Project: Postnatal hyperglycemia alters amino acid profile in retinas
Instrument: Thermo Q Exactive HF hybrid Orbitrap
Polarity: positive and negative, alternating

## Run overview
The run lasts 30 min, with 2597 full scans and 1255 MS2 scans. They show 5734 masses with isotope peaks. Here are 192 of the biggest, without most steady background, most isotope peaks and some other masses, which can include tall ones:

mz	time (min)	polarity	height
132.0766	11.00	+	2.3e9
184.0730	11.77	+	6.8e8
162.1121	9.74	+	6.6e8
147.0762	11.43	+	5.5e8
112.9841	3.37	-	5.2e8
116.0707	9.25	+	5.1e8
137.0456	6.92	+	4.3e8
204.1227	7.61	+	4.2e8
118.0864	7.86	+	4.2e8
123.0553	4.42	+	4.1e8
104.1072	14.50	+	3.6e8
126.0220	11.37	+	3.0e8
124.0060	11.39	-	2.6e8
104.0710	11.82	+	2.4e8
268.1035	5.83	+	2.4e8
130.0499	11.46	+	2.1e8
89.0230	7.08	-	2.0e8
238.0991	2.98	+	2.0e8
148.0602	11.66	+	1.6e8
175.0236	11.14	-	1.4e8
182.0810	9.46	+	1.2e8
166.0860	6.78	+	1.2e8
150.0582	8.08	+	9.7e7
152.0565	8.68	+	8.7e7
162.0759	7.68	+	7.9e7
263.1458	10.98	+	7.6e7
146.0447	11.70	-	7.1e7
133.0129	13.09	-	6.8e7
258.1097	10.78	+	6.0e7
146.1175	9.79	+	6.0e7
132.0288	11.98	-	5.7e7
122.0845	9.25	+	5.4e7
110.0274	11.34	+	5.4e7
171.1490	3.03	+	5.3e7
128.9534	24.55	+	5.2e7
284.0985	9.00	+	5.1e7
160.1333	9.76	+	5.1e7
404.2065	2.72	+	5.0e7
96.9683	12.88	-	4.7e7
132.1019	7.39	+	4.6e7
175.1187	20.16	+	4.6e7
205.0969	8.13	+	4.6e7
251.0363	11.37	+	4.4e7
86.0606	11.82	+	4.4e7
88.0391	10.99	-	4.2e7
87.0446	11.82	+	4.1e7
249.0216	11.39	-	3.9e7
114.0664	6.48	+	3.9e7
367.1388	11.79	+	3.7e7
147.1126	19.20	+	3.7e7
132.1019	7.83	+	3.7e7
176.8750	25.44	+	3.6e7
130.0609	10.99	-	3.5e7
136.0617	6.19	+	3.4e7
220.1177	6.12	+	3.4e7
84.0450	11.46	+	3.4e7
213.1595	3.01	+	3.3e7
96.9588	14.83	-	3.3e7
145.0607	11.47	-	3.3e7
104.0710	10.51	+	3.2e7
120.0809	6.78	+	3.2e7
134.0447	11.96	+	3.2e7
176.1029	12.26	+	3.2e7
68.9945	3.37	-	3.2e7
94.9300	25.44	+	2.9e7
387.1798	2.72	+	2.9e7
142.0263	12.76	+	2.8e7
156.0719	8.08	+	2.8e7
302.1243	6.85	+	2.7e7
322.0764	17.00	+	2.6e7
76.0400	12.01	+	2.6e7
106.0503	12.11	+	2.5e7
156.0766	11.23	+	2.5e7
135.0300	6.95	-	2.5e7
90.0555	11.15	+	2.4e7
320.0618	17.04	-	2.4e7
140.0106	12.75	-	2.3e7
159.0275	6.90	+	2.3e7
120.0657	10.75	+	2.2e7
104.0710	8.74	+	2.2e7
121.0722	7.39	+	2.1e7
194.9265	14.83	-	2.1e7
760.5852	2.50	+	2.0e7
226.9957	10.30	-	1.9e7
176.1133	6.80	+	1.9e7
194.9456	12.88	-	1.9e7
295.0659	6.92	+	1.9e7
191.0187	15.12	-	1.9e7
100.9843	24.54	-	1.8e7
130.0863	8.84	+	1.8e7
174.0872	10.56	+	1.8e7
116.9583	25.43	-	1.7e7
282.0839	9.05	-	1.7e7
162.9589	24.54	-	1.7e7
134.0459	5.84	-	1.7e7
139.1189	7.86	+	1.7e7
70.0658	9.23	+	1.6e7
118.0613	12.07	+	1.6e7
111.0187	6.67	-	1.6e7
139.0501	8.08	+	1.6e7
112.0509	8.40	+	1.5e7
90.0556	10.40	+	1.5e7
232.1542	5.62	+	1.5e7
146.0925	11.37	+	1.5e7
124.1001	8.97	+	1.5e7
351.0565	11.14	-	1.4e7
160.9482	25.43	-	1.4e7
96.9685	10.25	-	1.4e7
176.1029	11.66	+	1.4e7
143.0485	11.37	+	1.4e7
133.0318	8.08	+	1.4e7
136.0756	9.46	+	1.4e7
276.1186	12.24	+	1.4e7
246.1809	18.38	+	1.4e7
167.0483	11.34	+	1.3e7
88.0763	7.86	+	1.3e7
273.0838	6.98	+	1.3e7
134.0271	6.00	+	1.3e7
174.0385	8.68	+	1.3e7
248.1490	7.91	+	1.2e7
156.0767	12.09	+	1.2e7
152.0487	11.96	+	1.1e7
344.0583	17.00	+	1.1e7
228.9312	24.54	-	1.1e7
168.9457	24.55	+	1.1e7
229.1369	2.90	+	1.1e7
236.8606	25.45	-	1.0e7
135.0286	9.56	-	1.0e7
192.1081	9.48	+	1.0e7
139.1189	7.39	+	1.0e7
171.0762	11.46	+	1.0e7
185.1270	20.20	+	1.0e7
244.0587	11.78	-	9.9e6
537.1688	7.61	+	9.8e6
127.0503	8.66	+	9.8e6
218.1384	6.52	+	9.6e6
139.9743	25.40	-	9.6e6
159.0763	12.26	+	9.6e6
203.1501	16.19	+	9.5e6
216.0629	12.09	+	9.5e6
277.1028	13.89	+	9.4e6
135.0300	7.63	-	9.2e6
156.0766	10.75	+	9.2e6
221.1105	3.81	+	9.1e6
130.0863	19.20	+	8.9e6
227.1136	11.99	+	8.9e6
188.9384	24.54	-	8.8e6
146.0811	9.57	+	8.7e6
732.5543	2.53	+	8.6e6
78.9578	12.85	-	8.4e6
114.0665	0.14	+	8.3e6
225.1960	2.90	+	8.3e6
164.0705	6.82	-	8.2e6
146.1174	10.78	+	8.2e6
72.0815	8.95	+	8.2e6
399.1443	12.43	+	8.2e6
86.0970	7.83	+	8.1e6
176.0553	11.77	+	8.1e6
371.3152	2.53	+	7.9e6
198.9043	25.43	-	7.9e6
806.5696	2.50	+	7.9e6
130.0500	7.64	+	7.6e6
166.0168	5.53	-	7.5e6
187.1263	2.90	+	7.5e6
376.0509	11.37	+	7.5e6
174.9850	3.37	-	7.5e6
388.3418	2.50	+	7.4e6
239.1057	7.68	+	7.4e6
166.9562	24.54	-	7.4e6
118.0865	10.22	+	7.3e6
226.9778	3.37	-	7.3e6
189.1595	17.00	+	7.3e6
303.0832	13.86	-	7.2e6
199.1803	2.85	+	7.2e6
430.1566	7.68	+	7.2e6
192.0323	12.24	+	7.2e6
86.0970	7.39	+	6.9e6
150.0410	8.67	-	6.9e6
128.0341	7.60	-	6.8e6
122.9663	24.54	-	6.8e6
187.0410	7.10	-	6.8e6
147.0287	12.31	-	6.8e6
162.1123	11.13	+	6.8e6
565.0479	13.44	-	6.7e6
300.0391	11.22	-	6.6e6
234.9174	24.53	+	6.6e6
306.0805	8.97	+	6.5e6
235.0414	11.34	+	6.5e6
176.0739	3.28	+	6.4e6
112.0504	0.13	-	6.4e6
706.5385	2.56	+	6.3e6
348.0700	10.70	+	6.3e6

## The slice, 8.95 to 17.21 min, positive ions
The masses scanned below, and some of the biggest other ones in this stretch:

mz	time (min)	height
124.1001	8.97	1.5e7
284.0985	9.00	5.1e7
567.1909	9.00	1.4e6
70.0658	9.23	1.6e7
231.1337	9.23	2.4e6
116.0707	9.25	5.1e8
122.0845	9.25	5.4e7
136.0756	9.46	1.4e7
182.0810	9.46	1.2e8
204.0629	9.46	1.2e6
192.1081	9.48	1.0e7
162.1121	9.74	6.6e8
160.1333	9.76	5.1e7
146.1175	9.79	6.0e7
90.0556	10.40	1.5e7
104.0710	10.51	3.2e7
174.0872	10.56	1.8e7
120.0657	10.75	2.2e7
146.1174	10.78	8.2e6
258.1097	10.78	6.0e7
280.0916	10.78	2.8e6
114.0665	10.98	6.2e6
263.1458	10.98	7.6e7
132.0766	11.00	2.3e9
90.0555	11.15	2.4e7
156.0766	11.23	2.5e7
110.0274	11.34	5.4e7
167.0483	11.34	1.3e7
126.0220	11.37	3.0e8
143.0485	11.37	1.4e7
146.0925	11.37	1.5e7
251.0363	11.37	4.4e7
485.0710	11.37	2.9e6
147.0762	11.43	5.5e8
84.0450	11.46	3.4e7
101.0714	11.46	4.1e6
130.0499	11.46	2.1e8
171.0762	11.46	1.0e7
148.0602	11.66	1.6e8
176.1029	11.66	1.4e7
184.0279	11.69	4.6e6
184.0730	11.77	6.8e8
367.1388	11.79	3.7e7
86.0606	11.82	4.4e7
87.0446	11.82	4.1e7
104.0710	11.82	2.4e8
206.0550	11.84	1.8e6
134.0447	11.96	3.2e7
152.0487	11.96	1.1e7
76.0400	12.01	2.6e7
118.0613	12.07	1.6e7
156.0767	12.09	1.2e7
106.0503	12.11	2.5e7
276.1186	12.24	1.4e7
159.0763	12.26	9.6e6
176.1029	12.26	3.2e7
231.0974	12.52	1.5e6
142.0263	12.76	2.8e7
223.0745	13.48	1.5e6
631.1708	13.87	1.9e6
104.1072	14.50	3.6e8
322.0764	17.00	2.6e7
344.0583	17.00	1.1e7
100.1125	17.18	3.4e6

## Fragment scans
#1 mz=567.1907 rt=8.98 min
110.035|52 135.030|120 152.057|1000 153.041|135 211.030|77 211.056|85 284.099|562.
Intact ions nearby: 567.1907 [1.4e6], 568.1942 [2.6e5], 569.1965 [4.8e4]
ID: Composition C20H27N10O10+; not identified further. Confidence 0.90. Class: Purine nucleosides.
Fragment ions: m/z 211.056 C5H11N2O7+; m/z 153.041 C5H5N4O2+; m/z 152.057 C5H6N5O+; m/z 135.030 C5H3N4O+; m/z 110.035 C4H4N3O+

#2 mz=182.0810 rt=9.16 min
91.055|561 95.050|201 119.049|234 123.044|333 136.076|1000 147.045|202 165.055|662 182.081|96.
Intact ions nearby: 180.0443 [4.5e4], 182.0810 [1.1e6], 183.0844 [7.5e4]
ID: Putatively Tyrosine (C9H11NO3, [M+H]+): c1cc(O)ccc1CC(N)C(=O)O.
Fragment ions: m/z 182.081 C9H12NO3+ precursor; m/z 165.055 C9H9O3+ loss of NH3; m/z 147.045 C9H7O2+ loss of H2O + NH3; m/z 136.076 C8H10NO+ loss of CH2O2; m/z 123.044 C7H7O2+ loss of C2H5NO; m/z 119.049 C8H7O+ loss of CH5NO2; m/z 95.050 C6H7O+ loss of C3H5NO2; m/z 91.055 C7H7+ loss of C2H5NO3

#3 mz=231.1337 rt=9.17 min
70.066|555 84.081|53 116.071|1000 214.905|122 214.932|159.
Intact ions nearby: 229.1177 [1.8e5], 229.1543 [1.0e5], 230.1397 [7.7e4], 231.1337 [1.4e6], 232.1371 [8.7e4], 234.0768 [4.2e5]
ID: Composition C10H19N2O4+; not identified further. Confidence 1.00. Class: Carboxylic acids and derivatives.
Fragment ions: m/z 116.071 C5H10NO2+; m/z 84.081 C5H10N+; m/z 70.066 C4H8N+

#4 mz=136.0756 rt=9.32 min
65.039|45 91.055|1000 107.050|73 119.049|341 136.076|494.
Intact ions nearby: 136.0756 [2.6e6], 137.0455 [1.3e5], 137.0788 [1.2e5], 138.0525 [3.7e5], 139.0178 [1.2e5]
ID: Comes out with scan 2, whose fragments include this mass, so it may be a piece broken off in the ion source. From this scan alone: Composition C8H10NO+; not identified further. Confidence 1.00.
Fragment ions: m/z 136.076 C8H10NO+ precursor; m/z 119.049 C8H7O+ loss of NH3; m/z 107.050 C7H7O+ loss of CH3N; m/z 91.055 C7H7+ loss of CH3NO; m/z 65.039 C5H5+ loss of C3H5NO

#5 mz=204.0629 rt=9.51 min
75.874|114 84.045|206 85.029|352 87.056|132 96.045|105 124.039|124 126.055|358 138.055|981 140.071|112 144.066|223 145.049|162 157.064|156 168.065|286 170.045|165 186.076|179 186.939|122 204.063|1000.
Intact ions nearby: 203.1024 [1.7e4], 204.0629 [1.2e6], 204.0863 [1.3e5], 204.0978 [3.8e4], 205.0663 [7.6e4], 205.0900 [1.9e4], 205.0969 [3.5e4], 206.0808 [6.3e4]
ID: This mass peaks at the same time as that of scan 2, and together they fit one molecule, C9H11NO3, as [M+H]+ there and [M+Na]+ here. The ion is then C9H11NNaO3+.
Fragment ions: m/z 204.063 C9H11NNaO3+ precursor; m/z 168.065 C8H10NO3+ loss of CHNa; m/z 144.066 C6H10NO3+ loss of C3HNa; m/z 140.071 C7H10NO2+ loss of C2HNaO; m/z 138.055 C7H8NO2+ loss of C2H3NaO; m/z 126.055 C6H8NO2+ loss of C3H3NaO; m/z 124.039 C6H6NO2+ loss of C3H5NaO; m/z 96.045 C5H6NO+; m/z 85.029 C4H5O2+; m/z 84.045 C4H6NO+

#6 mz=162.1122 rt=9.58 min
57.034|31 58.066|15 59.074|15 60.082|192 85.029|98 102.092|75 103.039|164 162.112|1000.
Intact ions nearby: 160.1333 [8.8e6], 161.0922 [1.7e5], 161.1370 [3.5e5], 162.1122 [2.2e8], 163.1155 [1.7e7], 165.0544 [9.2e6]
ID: Composition C7H16NO3+; not identified further. Confidence 1.00.
Fragment ions: m/z 162.112 C7H16NO3+ precursor; m/z 103.039 C4H7O3+ loss of C3H9N; m/z 102.092 C5H12NO+ loss of C2H4O2; m/z 85.029 C4H5O2+; m/z 60.082 C3H10N+; m/z 58.066 C3H8N+; m/z 57.034 C3H5O+

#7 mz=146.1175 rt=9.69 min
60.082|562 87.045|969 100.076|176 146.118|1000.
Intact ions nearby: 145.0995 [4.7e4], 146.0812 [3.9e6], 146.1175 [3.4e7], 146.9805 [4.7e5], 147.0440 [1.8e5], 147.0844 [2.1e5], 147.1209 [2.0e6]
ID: Composition C7H16NO2+; not identified further. Confidence 1.00.
Fragment ions: m/z 146.118 C7H16NO2+ precursor; m/z 100.076 C5H10NO+ loss of C2H6O; m/z 87.045 C4H7O2+ loss of C3H9N; m/z 60.082 C3H10N+ loss of C4H6O2
Structure candidates for C7H16NO2 [M]+, most likely first: Acetylcholine, CC(=O)OCC[N+](C)(C)C (0.41); Deoxycarnitine, C[N+](C)(C)CCCC(=O)O (0.13); none of these (0.46)

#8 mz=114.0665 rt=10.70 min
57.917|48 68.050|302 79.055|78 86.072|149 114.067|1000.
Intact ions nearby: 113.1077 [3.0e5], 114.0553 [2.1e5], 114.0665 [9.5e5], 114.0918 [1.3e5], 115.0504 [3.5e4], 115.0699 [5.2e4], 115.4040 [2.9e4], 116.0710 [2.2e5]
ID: C4H8N3O+; most likely C4H7N3O as [M+H]+. No structure assigned.

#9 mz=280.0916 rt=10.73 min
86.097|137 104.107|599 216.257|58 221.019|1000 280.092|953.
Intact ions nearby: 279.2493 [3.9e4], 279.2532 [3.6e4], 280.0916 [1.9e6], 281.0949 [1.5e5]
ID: [M+Na]+ of C8H20NO6P: Glycero-3-phosphocholine, C[N+](C)(C)CCOP(=O)([O-])OCC(O)CO. Confidence 0.98. Class: Glycerophospholipids.
Fragment ions: m/z 280.092 C8H20NNaO6P+ precursor; m/z 221.019 C5H11NaO6P+ from *CCOP(=O)([O-])OCC(O)CO; m/z 104.107 C5H14NO+ choline; m/z 86.097 C5H12N+
Structure candidates for C8H20NO6P [M+Na]+, most likely first: Glycero-3-phosphocholine, C[N+](C)(C)CCOP(=O)([O-])OCC(O)CO (0.98); none of these (0.02)

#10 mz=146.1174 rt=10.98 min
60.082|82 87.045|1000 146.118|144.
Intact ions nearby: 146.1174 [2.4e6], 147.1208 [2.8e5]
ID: Composition C7H16NO2+; not identified further. Confidence 1.00.
Fragment ions: m/z 146.118 C7H16NO2+ precursor; m/z 87.045 C4H7O2+ loss of C3H9N; m/z 60.082 C3H10N+ loss of C4H6O2

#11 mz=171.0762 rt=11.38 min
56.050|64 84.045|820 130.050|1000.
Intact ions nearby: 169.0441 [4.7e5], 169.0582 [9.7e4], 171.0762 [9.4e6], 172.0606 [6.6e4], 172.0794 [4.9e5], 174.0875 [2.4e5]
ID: Composition C7H11N2O3+; not identified further. Confidence 1.00.
Fragment ions: m/z 130.050 C5H8NO3+ loss of C2H3N; m/z 84.045 C4H6NO+ loss of C3H5NO2; m/z 56.050 C3H6N+

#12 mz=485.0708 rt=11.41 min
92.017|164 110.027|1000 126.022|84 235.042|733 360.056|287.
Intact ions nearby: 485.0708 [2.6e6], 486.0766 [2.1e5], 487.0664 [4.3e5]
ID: Candidate ion formulas, none certain: C15H21N2O14S+ 0.08.

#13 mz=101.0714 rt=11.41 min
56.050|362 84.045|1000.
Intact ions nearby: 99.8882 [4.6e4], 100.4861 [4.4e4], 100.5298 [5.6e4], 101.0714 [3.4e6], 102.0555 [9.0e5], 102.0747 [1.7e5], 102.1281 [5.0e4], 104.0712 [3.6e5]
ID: Composition C4H9N2O+; not identified further. Confidence 1.00.
Fragment ions: m/z 84.045 C4H6NO+ loss of NH3; m/z 56.050 C3H6N+ loss of CH3NO

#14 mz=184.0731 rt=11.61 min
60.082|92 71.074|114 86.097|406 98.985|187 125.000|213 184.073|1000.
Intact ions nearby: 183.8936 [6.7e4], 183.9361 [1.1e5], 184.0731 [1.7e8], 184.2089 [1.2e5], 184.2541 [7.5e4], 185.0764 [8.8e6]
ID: Composition C5H15NO4P+; not identified further. Confidence 1.00.
Fragment ions: m/z 184.073 C5H15NO4P+ precursor; m/z 125.000 C2H6O4P+ loss of C3H9N; m/z 98.985 H4O4P+ loss of C5H11N; m/z 86.097 C5H12N+ loss of H3PO4; m/z 60.082 C3H10N+

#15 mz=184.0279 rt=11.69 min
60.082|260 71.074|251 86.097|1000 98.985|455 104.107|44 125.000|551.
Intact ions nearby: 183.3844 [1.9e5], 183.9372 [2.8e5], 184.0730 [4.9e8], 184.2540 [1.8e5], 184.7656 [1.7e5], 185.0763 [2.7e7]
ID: Fragments with one fitting formula: 60.082 C3H10N+. The spectrum may be mixed.

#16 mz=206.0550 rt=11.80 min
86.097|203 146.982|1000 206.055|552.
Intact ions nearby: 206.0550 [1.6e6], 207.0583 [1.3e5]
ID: Comes out with scan 14, and together they fit one molecule, C5H14NO4P, as [M+H]+ there and [M+Na]+ here. Likely Phosphocholine, C[N+](C)(C)CCOP(=O)([O-])O (C5H14NO4P, [M+Na]+). Confidence 0.89. Class: Organic phosphoric acids and derivatives.
Fragment ions: m/z 206.055 C5H14NNaO4P+ precursor; m/z 146.982 C2H5NaO4P+ loss of C3H9N; m/z 86.097 C5H12N+
Structure candidates for C5H14NO4P [M+Na]+, most likely first: Phosphocholine, C[N+](C)(C)CCOP(=O)([O-])O (0.89); none of these (0.11)

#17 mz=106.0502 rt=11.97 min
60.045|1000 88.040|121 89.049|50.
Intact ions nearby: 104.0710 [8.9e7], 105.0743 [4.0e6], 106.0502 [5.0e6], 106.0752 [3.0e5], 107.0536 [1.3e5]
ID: [M+H]+ of C3H7NO3: SERINE, NC(CO)C(=O)O. Confidence 0.92. Class: Carboxylic acids and derivatives.
Fragment ions: m/z 88.040 C3H6NO2+ loss of H2O; m/z 60.045 C2H6NO+ loss of CH2O2
Structure candidates for C3H7NO3 [M+H]+, most likely first: SERINE, NC(CO)C(=O)O (0.92); none of these (0.08)

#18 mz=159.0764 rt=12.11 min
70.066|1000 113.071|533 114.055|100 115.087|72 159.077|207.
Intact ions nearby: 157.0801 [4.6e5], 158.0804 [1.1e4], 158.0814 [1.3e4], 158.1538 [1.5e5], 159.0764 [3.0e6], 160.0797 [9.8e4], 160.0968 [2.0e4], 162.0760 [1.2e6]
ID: C6H11N2O3+; most likely C6H10N2O3 as [M+H]+. No structure assigned. Confidence 0.86.
Fragment ions: m/z 159.077 C6H11N2O3+ precursor; m/z 115.087 C5H11N2O+ loss of CO2; m/z 114.055 C5H8NO2+ loss of CH3NO; m/z 113.071 C5H9N2O+ loss of CH2O2; m/z 70.066 C4H8N+ loss of C2H3NO3
Structure candidates for C6H10N2O3 [M+H]+, most likely first: NC(CCCN=C=O)C(=O)O (in silico) (0.09); 2-oxo-1,3-diazepane-4-carboxylic acid, O=C1NCCCC(C(=O)O)N1 (0.07); none of these (0.84)

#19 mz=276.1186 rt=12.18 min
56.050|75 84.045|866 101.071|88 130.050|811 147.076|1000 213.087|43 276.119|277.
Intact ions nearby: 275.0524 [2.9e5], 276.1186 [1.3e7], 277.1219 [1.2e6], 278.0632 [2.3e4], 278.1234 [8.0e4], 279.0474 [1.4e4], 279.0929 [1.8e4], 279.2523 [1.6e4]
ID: Composition C10H18N3O6+; not identified further. Confidence 1.00.
Fragment ions: m/z 276.119 C10H18N3O6+ precursor; m/z 213.087 C9H13N2O4+ loss of CH5NO2; m/z 147.076 C5H11N2O3+; m/z 130.050 C5H8NO3+; m/z 101.071 C4H9N2O+; m/z 84.045 C4H6NO+; m/z 56.050 C3H6N+

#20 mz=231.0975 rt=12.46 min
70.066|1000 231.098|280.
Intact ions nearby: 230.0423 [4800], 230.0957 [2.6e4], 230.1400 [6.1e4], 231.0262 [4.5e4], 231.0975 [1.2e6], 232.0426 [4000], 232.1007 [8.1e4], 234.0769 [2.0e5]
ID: Composition C9H15N2O5+; not identified further. Confidence 0.96.
Fragment ions: m/z 231.098 C9H15N2O5+ precursor; m/z 70.066 C4H8N+

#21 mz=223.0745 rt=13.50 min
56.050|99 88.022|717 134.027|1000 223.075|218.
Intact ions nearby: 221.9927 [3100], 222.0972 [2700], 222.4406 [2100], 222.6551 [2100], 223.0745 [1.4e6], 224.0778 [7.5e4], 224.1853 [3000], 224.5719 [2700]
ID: Likely Cystathionine, NC(CCSCC(N)C(=O)O)C(=O)O (C7H14N2O4S, [M+H]+). Confidence 0.90.
Fragment ions: m/z 223.075 C7H15N2O4S+ precursor; m/z 134.027 C4H8NO2S+ loss of C3H7NO2; m/z 88.022 C3H6NS+; m/z 56.050 C3H6N+
Structure candidates for C7H14N2O4S [M+H]+, most likely first: Cystathionine, NC(CCSCC(N)C(=O)O)C(=O)O (0.90); none of these (0.10)

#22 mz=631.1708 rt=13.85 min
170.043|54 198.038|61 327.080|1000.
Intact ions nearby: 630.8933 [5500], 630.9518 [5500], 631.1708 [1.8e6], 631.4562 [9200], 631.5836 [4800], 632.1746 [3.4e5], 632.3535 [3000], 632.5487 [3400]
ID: Composition C22H32N4NaO16+; not identified further. Confidence 0.98.
Fragment ions: m/z 198.038 C6H9NNaO5+; m/z 170.043 C5H9NNaO4+

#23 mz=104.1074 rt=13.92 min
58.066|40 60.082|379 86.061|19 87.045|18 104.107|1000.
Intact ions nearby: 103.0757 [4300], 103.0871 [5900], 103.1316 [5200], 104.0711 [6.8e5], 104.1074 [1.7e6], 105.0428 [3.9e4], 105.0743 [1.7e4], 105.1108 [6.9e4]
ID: [M]+ of C5H14NO: Choline, C[N+](C)(C)CCO. Confidence 0.91. Class: Organonitrogen compounds.
Fragment ions: m/z 104.107 C5H14NO+ precursor; m/z 60.082 C3H10N+ protonated trimethylamine; m/z 58.066 C3H8N+ dimethyliminium
Structure candidates for C5H14NO [M]+, most likely first: Choline, C[N+](C)(C)CCO (0.91); none of these (0.09)

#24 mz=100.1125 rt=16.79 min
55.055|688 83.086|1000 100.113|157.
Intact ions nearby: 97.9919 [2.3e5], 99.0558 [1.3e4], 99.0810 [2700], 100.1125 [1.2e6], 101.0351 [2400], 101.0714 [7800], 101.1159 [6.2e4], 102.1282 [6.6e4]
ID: Composition C6H14N+; not identified further. Confidence 1.00.
Fragment ions: m/z 100.113 C6H14N+ precursor; m/z 83.086 C6H11+ loss of NH3; m/z 55.055 C4H7+ loss of C2H7N

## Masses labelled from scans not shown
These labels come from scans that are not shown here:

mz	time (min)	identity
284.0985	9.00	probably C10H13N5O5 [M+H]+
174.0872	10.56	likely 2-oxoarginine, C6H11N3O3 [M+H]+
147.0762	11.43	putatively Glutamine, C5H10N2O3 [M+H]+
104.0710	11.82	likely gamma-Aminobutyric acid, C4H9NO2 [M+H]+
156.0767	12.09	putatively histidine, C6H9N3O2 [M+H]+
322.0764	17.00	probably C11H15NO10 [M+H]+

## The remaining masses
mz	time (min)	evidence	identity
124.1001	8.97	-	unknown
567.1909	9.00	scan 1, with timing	probably [2M+H]+ of the molecule that gives 284.0985 (C10H13N5O5)
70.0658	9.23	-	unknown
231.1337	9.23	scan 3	C10H19N2O4+
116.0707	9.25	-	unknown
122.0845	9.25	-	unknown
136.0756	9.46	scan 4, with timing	C8H10NO+, probably an in-source fragment of the molecule that gives 182.0810 (putatively Tyrosine)
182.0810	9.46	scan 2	putatively Tyrosine, C9H11NO3 [M+H]+
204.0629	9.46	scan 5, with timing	probably [M+Na]+ of the molecule that gives 182.0810 (putatively Tyrosine)
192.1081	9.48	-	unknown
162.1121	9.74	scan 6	C7H16NO3+
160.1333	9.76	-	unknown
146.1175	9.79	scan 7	C7H16NO2+
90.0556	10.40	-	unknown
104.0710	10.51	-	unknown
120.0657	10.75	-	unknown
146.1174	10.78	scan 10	C7H16NO2+
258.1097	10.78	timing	probably [M+H]+ of the molecule that gives 280.0916 (Glycero-3-phosphocholine)
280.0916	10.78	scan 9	Glycero-3-phosphocholine, C8H20NO6P [M+Na]+
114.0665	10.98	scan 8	probably C4H7N3O [M+H]+
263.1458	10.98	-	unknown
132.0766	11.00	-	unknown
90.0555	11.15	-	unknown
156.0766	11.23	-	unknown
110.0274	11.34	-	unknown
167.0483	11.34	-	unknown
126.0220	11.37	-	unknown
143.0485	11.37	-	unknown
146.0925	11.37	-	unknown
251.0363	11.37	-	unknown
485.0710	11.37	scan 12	unknown
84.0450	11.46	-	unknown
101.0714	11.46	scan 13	C4H9N2O+
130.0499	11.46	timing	probably [M+H-NH3]+ of the molecule that gives 147.0762 (putatively Glutamine)
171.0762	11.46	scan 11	C7H11N2O3+
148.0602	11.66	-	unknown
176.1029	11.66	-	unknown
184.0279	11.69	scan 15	unknown
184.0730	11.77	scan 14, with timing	probably [M+H]+ of the molecule that gives 206.0550 (likely Phosphocholine)
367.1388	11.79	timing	probably [2M+H]+ of the molecule that gives 206.0550 (likely Phosphocholine)
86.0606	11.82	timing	probably [M+H-H2O]+ of the molecule that gives 104.0710 (likely gamma-Aminobutyric acid)
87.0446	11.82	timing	probably [M+H-NH3]+ of the molecule that gives 104.0710 (likely gamma-Aminobutyric acid)
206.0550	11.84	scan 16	likely Phosphocholine, C5H14NO4P [M+Na]+
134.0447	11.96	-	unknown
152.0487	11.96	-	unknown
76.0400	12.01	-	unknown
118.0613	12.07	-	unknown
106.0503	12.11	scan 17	SERINE, C3H7NO3 [M+H]+
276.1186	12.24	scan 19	C10H18N3O6+
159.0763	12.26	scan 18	probably C6H10N2O3 [M+H]+
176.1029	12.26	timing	probably [M+NH4]+ of the molecule that gives 159.0763 (C6H10N2O3)
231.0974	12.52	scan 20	C9H15N2O5+
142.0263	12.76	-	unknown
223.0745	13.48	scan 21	likely Cystathionine, C7H14N2O4S [M+H]+
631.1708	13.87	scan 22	C22H32N4NaO16+
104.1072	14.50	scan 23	Choline, C5H14NO [M]+
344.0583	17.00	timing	probably [M+Na]+ of the molecule that gives 322.0764 (C11H15NO10)
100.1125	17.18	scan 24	C6H14N+

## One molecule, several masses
- At 9.00 min, 2 masses probably come from one molecule, C10H13N5O5: 284.0985 [M+H]+ and 567.1909 [2M+H]+.
- At 9.46 min, 3 masses probably come from one molecule, putatively Tyrosine (C9H11NO3): 182.0810 [M+H]+, 204.0629 [M+Na]+ and 136.0756 fragment.
- At 10.78 min, 2 masses probably come from one molecule, Glycero-3-phosphocholine (C8H20NO6P): 280.0916 [M+Na]+ and 258.1097 [M+H]+.
- At 11.43 min, 2 masses probably come from one molecule, putatively Glutamine (C5H10N2O3): 147.0762 [M+H]+ and 130.0499 [M+H-NH3]+.
- At 11.82 min, 3 masses probably come from one molecule, likely gamma-Aminobutyric acid (C4H9NO2): 104.0710 [M+H]+, 86.0606 [M+H-H2O]+ and 87.0446 [M+H-NH3]+.
- At 11.84 min, 3 masses probably come from one molecule, likely Phosphocholine (C5H14NO4P): 206.0550 [M+Na]+, 184.0730 [M+H]+ and 367.1388 [2M+H]+.
- At 12.26 min, 2 masses probably come from one molecule, C6H10N2O3: 159.0763 [M+H]+ and 176.1029 [M+NH4]+.
- At 17.00 min, 2 masses probably come from one molecule, C11H15NO10: 322.0764 [M+H]+ and 344.0583 [M+Na]+.